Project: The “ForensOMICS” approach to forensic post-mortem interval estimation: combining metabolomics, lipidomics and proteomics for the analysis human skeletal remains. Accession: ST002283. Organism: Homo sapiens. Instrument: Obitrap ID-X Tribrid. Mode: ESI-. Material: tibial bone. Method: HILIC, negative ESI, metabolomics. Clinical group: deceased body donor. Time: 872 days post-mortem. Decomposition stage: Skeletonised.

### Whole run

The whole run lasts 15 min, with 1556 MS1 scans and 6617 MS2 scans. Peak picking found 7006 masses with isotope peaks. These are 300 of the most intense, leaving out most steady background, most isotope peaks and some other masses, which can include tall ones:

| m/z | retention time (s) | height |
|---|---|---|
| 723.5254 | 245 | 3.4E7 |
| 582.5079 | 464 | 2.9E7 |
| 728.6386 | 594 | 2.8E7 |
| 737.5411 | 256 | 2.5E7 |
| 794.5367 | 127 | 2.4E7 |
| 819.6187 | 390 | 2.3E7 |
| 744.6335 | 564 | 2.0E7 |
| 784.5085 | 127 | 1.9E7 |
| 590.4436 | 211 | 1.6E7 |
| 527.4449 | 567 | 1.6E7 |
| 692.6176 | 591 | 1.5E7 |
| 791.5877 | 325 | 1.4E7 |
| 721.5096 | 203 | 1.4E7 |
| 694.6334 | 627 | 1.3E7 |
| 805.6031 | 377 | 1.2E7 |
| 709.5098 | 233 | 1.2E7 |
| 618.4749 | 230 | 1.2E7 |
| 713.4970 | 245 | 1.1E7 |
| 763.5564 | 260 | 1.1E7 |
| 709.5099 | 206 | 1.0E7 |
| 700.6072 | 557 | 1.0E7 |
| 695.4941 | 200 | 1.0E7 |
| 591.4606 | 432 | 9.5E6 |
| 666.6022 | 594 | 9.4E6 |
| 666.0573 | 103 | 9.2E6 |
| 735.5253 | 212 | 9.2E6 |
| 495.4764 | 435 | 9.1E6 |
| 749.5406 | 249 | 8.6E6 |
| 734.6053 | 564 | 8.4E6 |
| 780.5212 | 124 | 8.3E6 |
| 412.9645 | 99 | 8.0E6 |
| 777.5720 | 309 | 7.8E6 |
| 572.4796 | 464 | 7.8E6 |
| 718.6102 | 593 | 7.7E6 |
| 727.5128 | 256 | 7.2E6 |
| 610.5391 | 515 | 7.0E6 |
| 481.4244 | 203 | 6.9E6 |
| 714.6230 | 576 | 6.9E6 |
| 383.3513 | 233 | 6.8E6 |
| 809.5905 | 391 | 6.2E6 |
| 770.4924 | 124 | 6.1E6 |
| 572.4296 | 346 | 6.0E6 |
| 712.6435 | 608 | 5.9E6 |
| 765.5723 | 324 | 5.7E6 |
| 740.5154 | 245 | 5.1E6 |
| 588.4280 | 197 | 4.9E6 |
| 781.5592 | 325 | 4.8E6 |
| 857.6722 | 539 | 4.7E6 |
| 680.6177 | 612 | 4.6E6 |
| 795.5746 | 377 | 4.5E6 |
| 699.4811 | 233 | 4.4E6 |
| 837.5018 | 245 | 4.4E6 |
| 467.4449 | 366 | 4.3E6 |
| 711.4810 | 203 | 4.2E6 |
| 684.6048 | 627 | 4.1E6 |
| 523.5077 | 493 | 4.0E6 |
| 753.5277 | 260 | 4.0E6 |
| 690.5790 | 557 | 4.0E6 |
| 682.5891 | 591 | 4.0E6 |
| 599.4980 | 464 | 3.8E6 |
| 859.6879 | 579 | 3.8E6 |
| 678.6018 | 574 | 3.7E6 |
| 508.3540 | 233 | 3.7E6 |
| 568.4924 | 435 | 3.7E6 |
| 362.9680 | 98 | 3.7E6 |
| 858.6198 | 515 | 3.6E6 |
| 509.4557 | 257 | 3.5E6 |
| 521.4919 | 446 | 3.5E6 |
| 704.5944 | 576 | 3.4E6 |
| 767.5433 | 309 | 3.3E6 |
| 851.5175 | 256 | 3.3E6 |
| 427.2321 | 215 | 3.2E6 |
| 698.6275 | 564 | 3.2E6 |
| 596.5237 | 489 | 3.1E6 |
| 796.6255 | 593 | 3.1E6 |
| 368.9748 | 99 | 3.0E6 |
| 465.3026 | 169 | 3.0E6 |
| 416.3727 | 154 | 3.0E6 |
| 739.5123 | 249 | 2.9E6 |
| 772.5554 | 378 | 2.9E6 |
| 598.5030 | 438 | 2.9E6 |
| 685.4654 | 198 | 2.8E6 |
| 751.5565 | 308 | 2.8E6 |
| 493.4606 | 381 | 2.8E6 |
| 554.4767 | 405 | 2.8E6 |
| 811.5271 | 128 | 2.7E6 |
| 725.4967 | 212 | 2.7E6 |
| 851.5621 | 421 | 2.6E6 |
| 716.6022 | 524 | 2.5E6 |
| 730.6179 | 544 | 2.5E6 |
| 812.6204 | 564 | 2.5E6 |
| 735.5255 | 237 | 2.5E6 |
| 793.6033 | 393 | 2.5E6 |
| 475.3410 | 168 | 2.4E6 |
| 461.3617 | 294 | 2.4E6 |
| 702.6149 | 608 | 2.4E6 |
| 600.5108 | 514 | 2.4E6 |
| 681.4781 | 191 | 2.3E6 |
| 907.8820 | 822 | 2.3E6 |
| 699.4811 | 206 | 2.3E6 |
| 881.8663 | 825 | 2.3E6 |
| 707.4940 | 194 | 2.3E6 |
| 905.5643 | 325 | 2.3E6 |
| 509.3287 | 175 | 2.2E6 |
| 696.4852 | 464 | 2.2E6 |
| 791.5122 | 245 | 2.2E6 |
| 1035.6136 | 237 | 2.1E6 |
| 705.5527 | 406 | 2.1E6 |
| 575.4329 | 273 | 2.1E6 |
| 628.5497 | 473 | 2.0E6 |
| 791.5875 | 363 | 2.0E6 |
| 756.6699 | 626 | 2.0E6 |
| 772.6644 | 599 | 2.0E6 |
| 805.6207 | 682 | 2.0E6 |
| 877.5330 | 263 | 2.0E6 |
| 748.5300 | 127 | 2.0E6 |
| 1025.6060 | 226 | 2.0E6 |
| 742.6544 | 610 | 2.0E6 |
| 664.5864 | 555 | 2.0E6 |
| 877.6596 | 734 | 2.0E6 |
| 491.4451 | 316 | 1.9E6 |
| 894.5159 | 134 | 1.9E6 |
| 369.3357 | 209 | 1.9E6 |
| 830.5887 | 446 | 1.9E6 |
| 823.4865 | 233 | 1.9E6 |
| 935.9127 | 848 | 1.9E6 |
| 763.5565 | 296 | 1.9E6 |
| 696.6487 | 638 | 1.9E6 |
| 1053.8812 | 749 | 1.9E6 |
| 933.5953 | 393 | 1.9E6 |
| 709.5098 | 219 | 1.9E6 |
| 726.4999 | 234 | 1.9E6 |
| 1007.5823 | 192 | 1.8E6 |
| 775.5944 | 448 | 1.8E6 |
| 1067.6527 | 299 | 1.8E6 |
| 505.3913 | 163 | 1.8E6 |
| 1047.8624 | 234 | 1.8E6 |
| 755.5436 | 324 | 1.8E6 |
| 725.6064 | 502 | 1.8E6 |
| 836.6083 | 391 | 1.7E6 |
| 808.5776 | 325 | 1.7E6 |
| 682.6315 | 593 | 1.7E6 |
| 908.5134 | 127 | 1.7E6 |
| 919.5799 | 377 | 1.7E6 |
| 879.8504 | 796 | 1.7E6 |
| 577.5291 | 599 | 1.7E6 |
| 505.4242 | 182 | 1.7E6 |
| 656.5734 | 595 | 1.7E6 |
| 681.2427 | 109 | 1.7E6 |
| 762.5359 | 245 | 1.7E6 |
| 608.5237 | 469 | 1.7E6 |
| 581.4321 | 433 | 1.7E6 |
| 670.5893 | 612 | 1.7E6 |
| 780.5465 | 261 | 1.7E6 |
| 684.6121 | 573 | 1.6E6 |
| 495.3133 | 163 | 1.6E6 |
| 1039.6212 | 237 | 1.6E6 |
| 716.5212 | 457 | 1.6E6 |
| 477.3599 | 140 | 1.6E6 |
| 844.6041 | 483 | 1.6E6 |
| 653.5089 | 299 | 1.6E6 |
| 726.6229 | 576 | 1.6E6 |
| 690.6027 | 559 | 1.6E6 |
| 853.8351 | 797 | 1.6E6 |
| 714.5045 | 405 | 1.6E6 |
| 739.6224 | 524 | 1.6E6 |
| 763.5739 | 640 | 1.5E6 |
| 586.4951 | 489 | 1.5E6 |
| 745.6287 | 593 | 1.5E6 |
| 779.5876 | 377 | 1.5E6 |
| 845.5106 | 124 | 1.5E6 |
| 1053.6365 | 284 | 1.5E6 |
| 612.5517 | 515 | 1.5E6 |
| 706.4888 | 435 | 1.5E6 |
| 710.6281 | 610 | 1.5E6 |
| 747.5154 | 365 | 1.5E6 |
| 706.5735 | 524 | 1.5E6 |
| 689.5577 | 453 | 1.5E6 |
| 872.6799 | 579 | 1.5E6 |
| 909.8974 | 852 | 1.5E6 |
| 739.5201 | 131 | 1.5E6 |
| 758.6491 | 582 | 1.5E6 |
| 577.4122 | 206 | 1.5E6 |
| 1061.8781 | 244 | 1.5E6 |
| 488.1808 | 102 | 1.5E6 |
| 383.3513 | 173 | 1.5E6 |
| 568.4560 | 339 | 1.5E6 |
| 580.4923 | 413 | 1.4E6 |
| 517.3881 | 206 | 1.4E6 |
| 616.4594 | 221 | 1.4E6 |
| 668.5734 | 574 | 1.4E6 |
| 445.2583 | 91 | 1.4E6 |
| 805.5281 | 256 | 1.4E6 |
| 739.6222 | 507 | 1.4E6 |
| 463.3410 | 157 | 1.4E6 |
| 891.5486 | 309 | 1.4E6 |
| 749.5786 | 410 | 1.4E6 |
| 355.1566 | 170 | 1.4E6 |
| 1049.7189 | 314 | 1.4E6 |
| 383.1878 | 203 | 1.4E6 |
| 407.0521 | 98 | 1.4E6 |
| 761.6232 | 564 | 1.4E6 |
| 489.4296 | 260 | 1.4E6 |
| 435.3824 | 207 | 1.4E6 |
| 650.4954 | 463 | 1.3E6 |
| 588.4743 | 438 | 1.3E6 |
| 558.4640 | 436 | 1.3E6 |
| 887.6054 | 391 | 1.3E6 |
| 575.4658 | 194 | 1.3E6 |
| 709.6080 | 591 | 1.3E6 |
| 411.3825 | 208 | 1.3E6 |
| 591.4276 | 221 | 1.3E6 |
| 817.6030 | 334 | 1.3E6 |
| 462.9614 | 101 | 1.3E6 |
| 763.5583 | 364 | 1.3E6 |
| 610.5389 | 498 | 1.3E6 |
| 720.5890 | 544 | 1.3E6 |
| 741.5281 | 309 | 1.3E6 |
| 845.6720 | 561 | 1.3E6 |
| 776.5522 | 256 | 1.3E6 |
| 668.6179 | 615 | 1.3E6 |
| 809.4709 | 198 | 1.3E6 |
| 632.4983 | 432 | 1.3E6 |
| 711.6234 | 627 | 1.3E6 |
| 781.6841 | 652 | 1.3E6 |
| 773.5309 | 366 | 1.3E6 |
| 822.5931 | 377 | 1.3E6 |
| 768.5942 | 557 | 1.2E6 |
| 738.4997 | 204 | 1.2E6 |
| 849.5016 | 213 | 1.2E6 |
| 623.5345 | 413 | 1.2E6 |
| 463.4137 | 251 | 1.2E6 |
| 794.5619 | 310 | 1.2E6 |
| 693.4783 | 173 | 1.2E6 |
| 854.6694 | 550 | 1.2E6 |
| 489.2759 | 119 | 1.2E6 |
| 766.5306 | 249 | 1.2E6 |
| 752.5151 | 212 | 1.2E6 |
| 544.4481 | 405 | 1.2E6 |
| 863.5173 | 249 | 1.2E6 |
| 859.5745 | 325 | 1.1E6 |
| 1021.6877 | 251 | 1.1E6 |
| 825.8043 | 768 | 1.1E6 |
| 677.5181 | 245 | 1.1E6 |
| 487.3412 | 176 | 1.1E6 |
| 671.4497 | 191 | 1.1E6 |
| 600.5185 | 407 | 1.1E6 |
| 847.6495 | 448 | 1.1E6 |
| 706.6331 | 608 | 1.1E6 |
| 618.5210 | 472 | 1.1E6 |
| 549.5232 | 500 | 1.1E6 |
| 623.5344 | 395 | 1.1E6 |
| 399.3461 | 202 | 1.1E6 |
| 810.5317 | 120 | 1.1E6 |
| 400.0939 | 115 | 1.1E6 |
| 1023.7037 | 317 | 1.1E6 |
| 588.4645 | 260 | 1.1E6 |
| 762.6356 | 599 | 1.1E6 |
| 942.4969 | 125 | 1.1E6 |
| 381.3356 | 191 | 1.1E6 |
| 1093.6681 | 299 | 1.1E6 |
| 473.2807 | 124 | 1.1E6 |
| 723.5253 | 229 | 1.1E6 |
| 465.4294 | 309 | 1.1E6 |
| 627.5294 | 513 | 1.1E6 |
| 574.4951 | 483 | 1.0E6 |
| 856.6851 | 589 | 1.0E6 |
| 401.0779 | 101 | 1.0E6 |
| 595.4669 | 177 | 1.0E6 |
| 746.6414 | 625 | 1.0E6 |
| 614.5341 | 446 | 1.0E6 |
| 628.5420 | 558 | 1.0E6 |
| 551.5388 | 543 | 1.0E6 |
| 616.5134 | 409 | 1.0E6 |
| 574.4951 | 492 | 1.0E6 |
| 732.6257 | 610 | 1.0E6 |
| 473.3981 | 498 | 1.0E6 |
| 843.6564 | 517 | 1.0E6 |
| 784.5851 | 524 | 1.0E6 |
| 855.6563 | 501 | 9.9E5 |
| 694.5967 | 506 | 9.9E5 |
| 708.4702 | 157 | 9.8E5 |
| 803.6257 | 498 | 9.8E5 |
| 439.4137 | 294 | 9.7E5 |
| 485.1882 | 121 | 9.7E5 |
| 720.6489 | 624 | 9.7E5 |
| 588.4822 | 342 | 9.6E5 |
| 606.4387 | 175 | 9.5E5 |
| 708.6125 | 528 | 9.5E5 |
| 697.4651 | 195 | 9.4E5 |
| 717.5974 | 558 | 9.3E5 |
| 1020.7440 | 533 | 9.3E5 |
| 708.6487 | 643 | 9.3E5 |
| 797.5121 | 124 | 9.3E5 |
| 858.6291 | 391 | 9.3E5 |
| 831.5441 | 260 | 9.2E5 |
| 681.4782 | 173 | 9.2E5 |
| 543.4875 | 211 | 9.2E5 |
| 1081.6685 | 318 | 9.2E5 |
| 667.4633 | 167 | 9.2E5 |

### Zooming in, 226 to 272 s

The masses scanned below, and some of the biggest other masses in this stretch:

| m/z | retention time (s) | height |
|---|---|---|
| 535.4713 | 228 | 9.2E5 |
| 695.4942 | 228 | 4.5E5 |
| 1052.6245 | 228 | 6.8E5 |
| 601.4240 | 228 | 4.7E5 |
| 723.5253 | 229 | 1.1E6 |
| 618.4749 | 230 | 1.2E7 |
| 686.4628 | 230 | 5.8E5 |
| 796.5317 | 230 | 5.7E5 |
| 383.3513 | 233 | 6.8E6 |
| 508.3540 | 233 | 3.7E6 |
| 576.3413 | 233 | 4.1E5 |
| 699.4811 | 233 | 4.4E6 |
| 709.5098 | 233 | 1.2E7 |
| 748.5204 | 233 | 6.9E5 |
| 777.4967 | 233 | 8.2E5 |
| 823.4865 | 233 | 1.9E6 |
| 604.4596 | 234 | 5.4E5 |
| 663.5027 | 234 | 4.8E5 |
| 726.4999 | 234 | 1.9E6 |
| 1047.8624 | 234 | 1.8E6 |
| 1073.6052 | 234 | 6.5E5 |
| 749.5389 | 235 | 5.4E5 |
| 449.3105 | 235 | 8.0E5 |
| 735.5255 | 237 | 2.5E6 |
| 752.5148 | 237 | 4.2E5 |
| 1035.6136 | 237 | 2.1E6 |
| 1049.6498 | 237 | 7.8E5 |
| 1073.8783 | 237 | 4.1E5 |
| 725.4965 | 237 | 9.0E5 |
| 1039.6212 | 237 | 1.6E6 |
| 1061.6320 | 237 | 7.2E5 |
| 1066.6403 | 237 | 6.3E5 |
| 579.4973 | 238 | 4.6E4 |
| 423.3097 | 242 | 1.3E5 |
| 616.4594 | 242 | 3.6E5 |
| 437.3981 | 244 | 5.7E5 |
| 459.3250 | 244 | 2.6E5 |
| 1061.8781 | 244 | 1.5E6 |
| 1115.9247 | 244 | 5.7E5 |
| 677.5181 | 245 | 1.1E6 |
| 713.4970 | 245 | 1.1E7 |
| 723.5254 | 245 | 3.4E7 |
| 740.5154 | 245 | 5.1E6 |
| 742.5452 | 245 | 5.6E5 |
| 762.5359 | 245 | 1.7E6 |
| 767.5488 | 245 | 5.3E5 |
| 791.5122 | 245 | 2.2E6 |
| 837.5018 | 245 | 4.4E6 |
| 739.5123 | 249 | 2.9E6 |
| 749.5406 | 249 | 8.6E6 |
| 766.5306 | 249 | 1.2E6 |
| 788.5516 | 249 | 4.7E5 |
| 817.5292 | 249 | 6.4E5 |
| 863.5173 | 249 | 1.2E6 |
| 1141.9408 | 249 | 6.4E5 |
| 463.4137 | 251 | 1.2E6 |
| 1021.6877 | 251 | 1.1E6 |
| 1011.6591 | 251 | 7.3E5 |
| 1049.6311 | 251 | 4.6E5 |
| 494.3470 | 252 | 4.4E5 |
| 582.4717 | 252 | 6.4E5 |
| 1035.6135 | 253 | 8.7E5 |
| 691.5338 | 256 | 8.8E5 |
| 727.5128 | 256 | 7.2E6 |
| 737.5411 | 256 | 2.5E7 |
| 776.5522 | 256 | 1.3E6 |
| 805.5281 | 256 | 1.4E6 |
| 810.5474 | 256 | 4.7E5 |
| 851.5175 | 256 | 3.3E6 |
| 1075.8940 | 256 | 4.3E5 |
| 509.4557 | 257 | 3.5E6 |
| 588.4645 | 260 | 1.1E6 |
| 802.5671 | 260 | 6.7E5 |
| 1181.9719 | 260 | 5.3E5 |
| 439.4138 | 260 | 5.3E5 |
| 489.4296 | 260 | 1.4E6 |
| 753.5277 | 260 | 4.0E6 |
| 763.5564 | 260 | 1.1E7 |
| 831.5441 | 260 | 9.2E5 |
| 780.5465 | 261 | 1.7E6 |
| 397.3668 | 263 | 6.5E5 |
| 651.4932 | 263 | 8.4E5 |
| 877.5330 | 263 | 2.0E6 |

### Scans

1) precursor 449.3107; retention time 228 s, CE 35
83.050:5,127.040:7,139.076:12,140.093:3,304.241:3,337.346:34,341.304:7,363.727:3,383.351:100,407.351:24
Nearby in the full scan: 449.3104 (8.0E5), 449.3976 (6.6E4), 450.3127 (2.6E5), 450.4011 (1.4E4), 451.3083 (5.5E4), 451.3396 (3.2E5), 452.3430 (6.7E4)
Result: Unassigned.

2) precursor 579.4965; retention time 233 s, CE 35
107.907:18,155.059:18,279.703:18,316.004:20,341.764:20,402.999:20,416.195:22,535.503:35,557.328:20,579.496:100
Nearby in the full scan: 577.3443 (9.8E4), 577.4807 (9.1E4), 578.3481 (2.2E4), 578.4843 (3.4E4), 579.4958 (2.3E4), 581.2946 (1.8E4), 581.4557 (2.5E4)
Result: Tentative composition C36H67O5-. This scan alone may not settle the call.

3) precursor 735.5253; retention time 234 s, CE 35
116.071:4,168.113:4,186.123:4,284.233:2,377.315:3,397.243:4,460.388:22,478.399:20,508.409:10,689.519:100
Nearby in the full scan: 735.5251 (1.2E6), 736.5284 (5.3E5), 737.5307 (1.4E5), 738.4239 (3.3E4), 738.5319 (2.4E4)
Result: Precursor loses CH2O2 to 689.519. Formula candidates: C40H71N4O8- 0.76. If C40H71N4O8-: fragment formulas: 689.519 C39H69N4O6-, 508.409 C29H54N3O4-, 478.399 C28H52N3O3-, 460.388 C28H50N3O2-, 397.243 C19H33N4O5-, 168.113 C8H14N3O-, 116.071 C5H10NO2-.

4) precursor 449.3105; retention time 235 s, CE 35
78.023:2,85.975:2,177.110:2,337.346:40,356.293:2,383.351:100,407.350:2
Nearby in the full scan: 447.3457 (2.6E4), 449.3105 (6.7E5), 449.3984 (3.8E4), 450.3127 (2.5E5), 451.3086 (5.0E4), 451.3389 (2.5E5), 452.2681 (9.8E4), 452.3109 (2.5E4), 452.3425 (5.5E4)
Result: Formula candidates: C24H49O3S2- 0.14.

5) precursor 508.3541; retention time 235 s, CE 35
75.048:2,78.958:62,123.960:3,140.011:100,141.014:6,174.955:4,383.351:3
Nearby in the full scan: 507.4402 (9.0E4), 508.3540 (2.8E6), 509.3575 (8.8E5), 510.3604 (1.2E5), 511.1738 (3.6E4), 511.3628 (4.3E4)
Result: Tentatively CC(C)CCCC(C)C1CCC2C3CC=C4CC(OP(=O)(O)OCCN)CCC4(C)C3CCC12C or a related isomer (C29H52NO4P, [M-H]-).
Annotated peaks:
- 140.011 = C2H7NO4P-
- 78.958 = O3P-
Ranked candidates for C29H52NO4P [M-H]-:
- CC(C)CCCC(C)C1CCC2C3CC=C4CC(OP(=O)(O)OCCN)CCC4(C)C3CCC12C, p=0.33
- something else, p=0.67

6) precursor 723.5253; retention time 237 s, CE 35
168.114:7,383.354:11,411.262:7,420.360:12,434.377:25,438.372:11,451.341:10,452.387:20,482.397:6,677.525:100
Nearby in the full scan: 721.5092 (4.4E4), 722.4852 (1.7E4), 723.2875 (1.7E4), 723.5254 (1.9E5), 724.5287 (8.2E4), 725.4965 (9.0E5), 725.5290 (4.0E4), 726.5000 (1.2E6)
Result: Tentative composition C39H71N4O8-.

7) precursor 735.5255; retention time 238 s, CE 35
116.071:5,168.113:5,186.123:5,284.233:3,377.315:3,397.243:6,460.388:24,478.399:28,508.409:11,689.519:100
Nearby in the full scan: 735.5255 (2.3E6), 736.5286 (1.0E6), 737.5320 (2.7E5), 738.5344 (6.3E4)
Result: Precursor loses CH2O2 to 689.519. Formula candidates: C40H71N4O8- 0.81. If C40H71N4O8-: assigned product ions: 689.519 C39H69N4O6-, 508.409 C29H54N3O4-, 478.399 C28H52N3O3-, 460.388 C28H50N3O2-, 397.243 C19H33N4O5-, 186.123 C8H16N3O2-, 168.113 C8H14N3O-, 116.071 C5H10NO2-.

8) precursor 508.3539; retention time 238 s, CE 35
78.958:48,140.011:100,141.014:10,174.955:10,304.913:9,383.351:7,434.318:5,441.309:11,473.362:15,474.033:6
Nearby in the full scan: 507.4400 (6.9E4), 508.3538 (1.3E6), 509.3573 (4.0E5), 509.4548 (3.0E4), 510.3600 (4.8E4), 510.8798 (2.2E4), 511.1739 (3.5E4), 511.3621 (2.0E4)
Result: Tentatively CC(C)CCCC(C)C1CCC2C3CC=C4CC(OP(=O)(O)OCCN)CCC4(C)C3CCC12C or a related isomer (C29H52NO4P, [M-H]-).
Annotated peaks:
- 140.011 = C2H7NO4P-
- 78.958 = O3P-
Ranked candidates for C29H52NO4P [M-H]-:
- CC(C)CCCC(C)C1CCC2C3CC=C4CC(OP(=O)(O)OCCN)CCC4(C)C3CCC12C, p=0.32
- something else, p=0.68

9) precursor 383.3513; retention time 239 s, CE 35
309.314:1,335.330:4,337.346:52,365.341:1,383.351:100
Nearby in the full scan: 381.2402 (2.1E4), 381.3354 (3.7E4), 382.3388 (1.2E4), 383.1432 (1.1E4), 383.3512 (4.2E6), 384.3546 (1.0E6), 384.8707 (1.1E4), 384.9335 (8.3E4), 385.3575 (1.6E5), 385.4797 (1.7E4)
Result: Composition C24H47O3-; not identified further.
Annotated peaks:
- 383.351 = precursor
- 337.346 = C23H45O- (loss of CH2O2)
- 335.330 = C23H43O- (loss of CH4O2)

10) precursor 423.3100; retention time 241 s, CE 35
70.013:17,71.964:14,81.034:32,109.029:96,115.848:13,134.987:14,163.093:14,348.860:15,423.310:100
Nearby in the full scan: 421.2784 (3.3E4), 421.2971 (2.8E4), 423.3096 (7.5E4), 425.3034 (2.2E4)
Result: Tentative composition C25H43O5-.
Annotated peaks:
- 423.310 = precursor
- 109.029 = C6H5O2-
- 81.034 = C5H5O-

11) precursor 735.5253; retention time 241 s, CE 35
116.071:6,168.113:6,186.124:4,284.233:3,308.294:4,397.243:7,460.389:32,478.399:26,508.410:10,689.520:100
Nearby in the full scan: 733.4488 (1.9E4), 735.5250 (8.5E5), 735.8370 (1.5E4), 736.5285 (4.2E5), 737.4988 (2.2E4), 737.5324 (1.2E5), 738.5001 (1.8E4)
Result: Precursor loses CH2O2 to 689.520. Formula candidates: C40H71N4O8- 0.79. If C40H71N4O8-: fragment formulas: 689.520 C39H69N4O6-, 508.410 C29H54N3O4-, 478.399 C28H52N3O3-, 460.389 C28H50N3O2-, 397.243 C19H33N4O5-, 308.294 C20H38NO-, 186.124 C8H16N3O2-, 168.113 C8H14N3O-, 116.071 C5H10NO2-.

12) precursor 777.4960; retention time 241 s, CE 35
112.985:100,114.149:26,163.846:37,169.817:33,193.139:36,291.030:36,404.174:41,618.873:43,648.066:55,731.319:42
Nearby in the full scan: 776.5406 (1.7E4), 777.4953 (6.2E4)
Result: No annotation.

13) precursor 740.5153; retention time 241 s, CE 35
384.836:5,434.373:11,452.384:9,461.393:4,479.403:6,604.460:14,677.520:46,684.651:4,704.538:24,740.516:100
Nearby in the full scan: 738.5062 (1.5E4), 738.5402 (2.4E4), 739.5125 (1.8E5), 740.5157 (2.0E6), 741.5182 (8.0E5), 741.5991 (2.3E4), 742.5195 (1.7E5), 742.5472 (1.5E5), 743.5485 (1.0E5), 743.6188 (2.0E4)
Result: Comes out with scan 6, and the two masses fit one molecule, C38H70N4O6, as [M+HCOO]- there and [M+NO3]- here. Going by this scan only: Precursor loses HCl to 704.538.

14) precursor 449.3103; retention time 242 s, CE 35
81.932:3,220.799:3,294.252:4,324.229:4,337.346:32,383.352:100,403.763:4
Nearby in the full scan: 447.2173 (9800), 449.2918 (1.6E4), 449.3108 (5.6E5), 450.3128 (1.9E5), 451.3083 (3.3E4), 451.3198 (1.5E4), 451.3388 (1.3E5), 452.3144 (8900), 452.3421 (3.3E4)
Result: Formula candidates: C24H49O3S2- 0.20.

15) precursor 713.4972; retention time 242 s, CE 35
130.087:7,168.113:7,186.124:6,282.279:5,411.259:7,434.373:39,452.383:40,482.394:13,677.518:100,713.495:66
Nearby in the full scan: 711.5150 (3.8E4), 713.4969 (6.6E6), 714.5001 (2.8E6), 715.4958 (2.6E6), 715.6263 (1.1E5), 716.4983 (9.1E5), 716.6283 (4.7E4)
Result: Comes out with scan 6, and together they fit one molecule, C38H70N4O6, as [M+HCOO]- there and [M+Cl]- here. Going by this scan only: Precursor loses HCl to 677.518.

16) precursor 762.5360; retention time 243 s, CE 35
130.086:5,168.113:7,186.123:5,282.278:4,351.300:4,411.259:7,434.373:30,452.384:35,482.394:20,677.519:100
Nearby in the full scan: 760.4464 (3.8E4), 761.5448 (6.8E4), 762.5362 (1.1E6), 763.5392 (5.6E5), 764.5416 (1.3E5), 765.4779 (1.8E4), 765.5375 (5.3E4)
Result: Unknown.

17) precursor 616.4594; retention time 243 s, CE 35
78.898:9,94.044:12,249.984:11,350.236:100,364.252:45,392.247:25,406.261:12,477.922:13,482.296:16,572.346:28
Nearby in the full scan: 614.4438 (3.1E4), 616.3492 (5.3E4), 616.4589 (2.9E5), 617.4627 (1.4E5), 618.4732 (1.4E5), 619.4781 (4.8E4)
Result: Tentative composition C34H66NO6S-.
Annotated peaks:
- 406.261 = C20H40NO5S-
- 364.252 = C18H38NO4S-
- 350.236 = C17H36NO4S-

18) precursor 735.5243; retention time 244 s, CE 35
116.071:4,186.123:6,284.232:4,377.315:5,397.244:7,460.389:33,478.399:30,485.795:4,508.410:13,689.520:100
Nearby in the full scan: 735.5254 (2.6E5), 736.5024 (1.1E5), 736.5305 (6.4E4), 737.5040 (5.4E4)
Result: Formula candidates: C40H71N4O8- 0.33.

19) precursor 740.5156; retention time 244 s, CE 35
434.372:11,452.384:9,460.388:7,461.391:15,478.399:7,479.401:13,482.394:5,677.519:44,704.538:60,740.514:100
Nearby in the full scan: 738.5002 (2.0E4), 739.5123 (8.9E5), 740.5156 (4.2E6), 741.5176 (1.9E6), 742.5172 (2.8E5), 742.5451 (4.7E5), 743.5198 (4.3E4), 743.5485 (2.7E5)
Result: Comes out with scan 6, and together they fit one molecule, C38H70N4O6, as [M+HCOO]- there and [M+NO3]- here. From this scan alone: Precursor loses HCl to 704.538.

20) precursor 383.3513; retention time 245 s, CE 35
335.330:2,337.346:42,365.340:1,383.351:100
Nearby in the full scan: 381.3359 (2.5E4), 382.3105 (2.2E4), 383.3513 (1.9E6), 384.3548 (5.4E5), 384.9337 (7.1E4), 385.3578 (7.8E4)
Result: Composition C24H47O3-; not identified further.
Annotated peaks:
- 383.351 = precursor
- 337.346 = C23H45O- (loss of CH2O2)
- 335.330 = C23H43O- (loss of CH4O2)

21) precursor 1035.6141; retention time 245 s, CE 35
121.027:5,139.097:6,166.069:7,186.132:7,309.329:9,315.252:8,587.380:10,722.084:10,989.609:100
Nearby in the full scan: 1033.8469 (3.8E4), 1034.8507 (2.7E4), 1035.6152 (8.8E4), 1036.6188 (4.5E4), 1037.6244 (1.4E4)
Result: Tentative composition C56H92O15P-.
Annotated peaks:
- 989.609 = C55H90O13P- (loss of CH2O2)
- 315.252 = C18H35O4-

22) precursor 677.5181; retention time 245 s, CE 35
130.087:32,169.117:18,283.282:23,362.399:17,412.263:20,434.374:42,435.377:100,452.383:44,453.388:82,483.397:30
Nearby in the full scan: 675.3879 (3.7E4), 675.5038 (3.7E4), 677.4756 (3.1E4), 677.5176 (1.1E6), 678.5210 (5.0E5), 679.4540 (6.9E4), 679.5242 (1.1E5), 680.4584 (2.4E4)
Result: Appears at about the same time as scan 6, and together they fit one molecule, C38H70N4O6, as [M+HCOO]- there and [M-H]- here. Going by this scan only: Unassigned.

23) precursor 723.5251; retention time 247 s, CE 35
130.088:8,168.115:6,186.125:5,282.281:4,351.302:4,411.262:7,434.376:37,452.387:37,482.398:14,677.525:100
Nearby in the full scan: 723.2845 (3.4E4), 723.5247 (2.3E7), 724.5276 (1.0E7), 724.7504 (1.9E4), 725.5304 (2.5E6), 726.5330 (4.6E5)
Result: Tentative composition C39H71N4O8-.

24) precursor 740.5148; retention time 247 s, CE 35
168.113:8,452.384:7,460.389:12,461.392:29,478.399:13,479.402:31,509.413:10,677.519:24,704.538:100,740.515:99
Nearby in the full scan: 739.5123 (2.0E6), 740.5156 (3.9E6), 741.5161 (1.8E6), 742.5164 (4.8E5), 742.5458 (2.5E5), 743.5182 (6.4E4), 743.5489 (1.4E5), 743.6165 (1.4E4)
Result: Elutes with scan 6, and together they fit one molecule, C38H70N4O6, as [M+HCOO]- there and [M+NO3]- here. Going by this scan only: Precursor loses HCl to 704.538.

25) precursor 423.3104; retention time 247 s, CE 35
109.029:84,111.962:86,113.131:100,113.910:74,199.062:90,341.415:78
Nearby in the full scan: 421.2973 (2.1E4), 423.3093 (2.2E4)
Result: Tentative composition C25H43O5-. This scan alone may not settle the call. Some main peaks are unassigned, so the spectrum may be mixed.

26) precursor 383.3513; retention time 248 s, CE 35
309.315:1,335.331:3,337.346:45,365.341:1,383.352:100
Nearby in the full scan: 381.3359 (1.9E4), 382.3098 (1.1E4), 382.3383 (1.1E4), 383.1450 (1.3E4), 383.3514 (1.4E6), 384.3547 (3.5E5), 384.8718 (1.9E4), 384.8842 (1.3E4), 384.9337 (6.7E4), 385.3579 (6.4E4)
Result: Composition C24H47O3-; not identified further.
Annotated peaks:
- 383.352 = precursor
- 337.346 = C23H45O- (loss of CH2O2)
- 335.331 = C23H43O- (loss of CH4O2)

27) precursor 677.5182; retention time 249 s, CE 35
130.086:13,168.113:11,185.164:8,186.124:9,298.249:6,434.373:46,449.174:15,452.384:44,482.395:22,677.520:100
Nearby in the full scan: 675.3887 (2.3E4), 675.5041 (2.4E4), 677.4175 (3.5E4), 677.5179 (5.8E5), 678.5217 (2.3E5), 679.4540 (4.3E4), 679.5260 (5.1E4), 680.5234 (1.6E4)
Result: Comes out with scan 6, and the two masses fit one molecule, C38H70N4O6, as [M+HCOO]- there and [M-H]- here. Going by this scan only: Not annotated.

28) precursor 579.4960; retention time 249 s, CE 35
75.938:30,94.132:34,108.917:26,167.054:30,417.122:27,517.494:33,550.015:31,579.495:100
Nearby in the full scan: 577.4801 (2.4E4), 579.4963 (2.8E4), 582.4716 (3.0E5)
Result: Tentative composition C36H67O5-. This scan alone may not settle the call.

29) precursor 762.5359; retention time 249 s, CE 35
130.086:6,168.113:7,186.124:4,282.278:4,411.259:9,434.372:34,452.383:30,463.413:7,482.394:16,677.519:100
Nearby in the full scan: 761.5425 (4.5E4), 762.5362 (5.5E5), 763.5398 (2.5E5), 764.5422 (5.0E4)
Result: No confident match or formula.

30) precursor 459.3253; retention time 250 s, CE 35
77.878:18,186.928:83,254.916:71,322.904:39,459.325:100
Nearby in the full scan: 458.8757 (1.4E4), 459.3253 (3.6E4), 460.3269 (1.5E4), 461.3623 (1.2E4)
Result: Tentative composition C32H43O2-. Another ion of the same compound would help confirm this. Some main peaks are unassigned, so the spectrum may be mixed.

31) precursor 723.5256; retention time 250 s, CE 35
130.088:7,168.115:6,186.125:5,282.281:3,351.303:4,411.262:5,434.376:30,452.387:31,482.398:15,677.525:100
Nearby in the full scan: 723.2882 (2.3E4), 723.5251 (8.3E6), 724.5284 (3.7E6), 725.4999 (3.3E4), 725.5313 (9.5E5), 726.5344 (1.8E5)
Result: Tentative composition C39H71N4O8-.

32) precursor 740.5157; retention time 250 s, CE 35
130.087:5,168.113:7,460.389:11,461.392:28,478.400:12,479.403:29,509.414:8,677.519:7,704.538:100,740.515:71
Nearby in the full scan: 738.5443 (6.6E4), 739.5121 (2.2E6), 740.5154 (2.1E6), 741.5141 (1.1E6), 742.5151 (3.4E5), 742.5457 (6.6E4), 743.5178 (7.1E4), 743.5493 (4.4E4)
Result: This mass peaks at the same time as that of scan 6, and the two masses fit one molecule, C38H70N4O6, as [M+HCOO]- there and [M+NO3]- here. Going by this scan only: Precursor loses HCl to 704.538.

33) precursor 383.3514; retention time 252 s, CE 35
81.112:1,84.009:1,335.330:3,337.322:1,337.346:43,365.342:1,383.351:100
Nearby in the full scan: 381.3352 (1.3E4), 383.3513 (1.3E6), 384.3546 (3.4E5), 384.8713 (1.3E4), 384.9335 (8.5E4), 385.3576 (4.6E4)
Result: Composition C24H47O3-; not identified further.
Annotated peaks:
- 383.351 = precursor
- 337.346 = C23H45O- (loss of CH2O2)
- 335.330 = C23H43O- (loss of CH4O2)

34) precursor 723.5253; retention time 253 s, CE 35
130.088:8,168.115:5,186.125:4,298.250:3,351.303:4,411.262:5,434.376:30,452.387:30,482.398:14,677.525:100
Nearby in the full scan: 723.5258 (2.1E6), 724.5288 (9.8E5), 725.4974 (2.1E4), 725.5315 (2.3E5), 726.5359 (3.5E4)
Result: Tentative composition C39H71N4O8-.

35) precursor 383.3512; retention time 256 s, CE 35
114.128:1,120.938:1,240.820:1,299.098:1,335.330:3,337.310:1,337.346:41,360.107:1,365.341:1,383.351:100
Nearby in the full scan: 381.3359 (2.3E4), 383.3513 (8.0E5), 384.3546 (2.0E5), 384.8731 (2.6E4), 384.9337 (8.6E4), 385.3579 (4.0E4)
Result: Composition C24H47O3-; not identified further. Likely class: Fatty Acyls.
Annotated peaks:
- 383.351 = precursor
- 337.346 = C23H45O- (loss of CH2O2)
- 335.330 = C23H43O- (loss of CH4O2)

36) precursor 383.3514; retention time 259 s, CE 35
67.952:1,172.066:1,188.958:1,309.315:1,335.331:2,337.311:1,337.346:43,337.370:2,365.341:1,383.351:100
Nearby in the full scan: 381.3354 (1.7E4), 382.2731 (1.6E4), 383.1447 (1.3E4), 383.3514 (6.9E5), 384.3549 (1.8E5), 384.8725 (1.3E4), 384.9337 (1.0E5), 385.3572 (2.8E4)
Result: Composition C24H47O3-; not identified further.
Annotated peaks:
- 383.351 = precursor
- 337.346 = C23H45O- (loss of CH2O2)
- 335.331 = C23H43O- (loss of CH4O2)

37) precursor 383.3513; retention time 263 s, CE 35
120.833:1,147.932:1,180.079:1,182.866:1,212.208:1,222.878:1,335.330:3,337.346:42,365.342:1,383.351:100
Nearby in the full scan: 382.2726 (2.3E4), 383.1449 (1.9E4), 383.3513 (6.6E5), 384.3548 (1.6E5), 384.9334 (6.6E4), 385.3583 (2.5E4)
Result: Composition C24H47O3-; not identified further.
Annotated peaks:
- 383.351 = precursor
- 337.346 = C23H45O- (loss of CH2O2)
- 335.330 = C23H43O- (loss of CH4O2)

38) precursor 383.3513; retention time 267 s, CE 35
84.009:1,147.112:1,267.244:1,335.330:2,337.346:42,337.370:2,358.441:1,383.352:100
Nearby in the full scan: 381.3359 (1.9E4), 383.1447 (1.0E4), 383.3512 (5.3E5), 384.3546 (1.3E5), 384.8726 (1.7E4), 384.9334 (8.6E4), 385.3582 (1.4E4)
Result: Composition C24H47O3-; not identified further. Likely class: Fatty Acyls.
Annotated peaks:
- 383.352 = precursor
- 337.346 = C23H45O- (loss of CH2O2)
- 335.330 = C23H43O- (loss of CH4O2)

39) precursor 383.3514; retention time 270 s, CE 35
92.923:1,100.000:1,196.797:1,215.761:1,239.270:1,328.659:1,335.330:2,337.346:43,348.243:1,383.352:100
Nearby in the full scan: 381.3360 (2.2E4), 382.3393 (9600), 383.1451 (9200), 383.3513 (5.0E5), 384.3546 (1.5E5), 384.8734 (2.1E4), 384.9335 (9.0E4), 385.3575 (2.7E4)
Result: Composition C24H47O3-; not identified further.
Annotated peaks:
- 383.352 = precursor
- 337.346 = C23H45O- (loss of CH2O2)
- 335.330 = C23H43O- (loss of CH4O2)

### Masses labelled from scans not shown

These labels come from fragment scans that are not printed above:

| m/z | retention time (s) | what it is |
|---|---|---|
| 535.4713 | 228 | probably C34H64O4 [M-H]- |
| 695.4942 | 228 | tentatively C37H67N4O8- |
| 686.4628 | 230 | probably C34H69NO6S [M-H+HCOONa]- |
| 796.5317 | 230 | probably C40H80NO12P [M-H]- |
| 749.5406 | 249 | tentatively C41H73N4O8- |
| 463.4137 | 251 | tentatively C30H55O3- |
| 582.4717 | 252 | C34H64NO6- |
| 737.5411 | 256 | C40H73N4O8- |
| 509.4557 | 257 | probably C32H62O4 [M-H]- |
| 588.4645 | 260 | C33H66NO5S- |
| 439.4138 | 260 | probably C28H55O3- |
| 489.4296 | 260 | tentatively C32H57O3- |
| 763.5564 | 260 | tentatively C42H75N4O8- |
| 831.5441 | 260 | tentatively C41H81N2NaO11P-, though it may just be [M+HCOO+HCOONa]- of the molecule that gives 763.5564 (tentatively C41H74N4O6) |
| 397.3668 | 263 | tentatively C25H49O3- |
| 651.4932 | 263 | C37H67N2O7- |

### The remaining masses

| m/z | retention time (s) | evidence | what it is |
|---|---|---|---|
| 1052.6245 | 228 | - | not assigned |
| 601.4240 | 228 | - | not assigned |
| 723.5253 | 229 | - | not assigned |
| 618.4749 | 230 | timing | probably [M-H]- of the molecule that gives 686.4628 (C34H69NO6S) |
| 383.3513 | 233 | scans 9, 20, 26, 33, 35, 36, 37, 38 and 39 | C24H47O3- |
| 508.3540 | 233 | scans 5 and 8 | tentatively CC(C)CCCC(C)C1CCC2C3CC=C4CC(OP(=O)(O)OCCN)CCC4(C)C3CCC12C or an isomer, C29H52NO4P [M-H]- |
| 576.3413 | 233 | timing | probably [M-H+HCOONa]- of the molecule that gives 508.3540 (C29H52NO4P) |
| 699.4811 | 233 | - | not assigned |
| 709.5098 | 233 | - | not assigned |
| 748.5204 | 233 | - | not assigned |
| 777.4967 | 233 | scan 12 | not assigned |
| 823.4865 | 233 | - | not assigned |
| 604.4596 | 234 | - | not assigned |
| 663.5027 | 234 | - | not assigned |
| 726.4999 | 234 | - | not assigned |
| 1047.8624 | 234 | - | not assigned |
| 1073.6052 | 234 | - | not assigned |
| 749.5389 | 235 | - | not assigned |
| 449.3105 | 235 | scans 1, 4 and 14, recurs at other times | not assigned (perhaps background, or a peak's tail) |
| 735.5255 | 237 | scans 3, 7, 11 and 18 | not assigned |
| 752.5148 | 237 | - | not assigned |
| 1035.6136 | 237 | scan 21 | tentatively C56H92O15P- |
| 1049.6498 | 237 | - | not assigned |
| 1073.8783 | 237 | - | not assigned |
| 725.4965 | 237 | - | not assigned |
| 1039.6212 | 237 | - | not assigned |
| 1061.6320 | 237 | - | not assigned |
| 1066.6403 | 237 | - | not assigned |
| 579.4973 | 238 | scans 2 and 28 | tentatively C36H67O5- |
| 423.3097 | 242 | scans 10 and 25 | tentatively C25H43O5- |
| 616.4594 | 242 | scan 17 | tentatively C34H66NO6S- |
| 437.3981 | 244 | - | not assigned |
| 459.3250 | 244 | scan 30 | tentatively C32H43O2- (the spectrum may be mixed) |
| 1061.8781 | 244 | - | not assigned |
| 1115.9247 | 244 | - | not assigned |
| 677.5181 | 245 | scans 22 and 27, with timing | probably [M-H]- of the molecule that gives 723.5254 (tentatively C38H70N4O6) |
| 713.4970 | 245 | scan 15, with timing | probably [M+Cl]- of the molecule that gives 723.5254 (tentatively C38H70N4O6) |
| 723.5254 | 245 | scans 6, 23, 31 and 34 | tentatively C39H71N4O8-, which with 677.5181, 713.4970, 740.5154 and 791.5122 fits [M+HCOO]- of C38H70N4O6 |
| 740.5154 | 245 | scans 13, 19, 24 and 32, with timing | probably [M+NO3]- of the molecule that gives 723.5254 (tentatively C38H70N4O6) |
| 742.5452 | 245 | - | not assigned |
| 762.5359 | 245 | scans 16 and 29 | not assigned |
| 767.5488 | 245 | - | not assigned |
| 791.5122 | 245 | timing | probably [M+HCOO+HCOONa]- of the molecule that gives 723.5254 (tentatively C38H70N4O6) |
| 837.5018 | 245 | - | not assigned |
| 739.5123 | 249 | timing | probably [M+Cl]- of the molecule that gives 749.5406 (tentatively C40H72N4O6) |
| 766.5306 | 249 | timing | probably [M+NO3]- of the molecule that gives 749.5406 (tentatively C40H72N4O6) |
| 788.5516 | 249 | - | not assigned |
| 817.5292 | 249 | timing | probably [M+HCOO+HCOONa]- of the molecule that gives 749.5406 (tentatively C40H72N4O6) |
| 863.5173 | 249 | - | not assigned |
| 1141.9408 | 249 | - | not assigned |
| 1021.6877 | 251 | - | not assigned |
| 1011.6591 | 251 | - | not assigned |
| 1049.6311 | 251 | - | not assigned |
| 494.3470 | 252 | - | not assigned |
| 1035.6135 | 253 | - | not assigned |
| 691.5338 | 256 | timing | probably [M-H]- of the molecule that gives 737.5411 (C39H72N4O6) |
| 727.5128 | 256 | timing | probably [M+Cl]- of the molecule that gives 737.5411 (C39H72N4O6) |
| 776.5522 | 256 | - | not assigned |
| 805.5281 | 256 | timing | probably [M+HCOO+HCOONa]- of the molecule that gives 737.5411 (C39H72N4O6) |
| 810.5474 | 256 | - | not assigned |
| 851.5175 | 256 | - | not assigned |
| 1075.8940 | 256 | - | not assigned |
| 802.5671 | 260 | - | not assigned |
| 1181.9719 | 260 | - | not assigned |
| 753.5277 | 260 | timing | probably [M+Cl]- of the molecule that gives 763.5564 (tentatively C41H74N4O6) |
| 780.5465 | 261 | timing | probably [M+NO3]- of the molecule that gives 763.5564 (tentatively C41H74N4O6) |
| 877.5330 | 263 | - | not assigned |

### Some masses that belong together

- At 230 s, 2 masses probably come from one molecule, C34H69NO6S: 686.4628 [M-H+HCOONa]- and 618.4749 [M-H]-.
- At 233 s, 2 masses probably come from one molecule, tentatively CC(C)CCCC(C)C1CCC2C3CC=C4CC(OP(=O)(O)OCCN)CCC4(C)C3CCC12C or an isomer (C29H52NO4P): 508.3540 [M-H]- and 576.3413 [M-H+HCOONa]-.
- At 245 s, 5 masses probably come from one molecule, C38H70N4O6: 723.5254 [M+HCOO]-, 677.5181 [M-H]-, 713.4970 [M+Cl]-, 740.5154 [M+NO3]- and 791.5122 [M+HCOO+HCOONa]-.
- At 249 s, 4 masses probably come from one molecule, C40H72N4O6: 749.5406 [M+HCOO]-, 739.5123 [M+Cl]-, 766.5306 [M+NO3]- and 817.5292 [M+HCOO+HCOONa]-.
- At 256 s, 4 masses probably come from one molecule, C39H72N4O6: 737.5411 [M+HCOO]-, 691.5338 [M-H]-, 727.5128 [M+Cl]- and 805.5281 [M+HCOO+HCOONa]-.
- At 260 s, 3 masses probably come from one molecule, C41H74N4O6: 763.5564 [M+HCOO]-, 753.5277 [M+Cl]- and 780.5465 [M+NO3]-.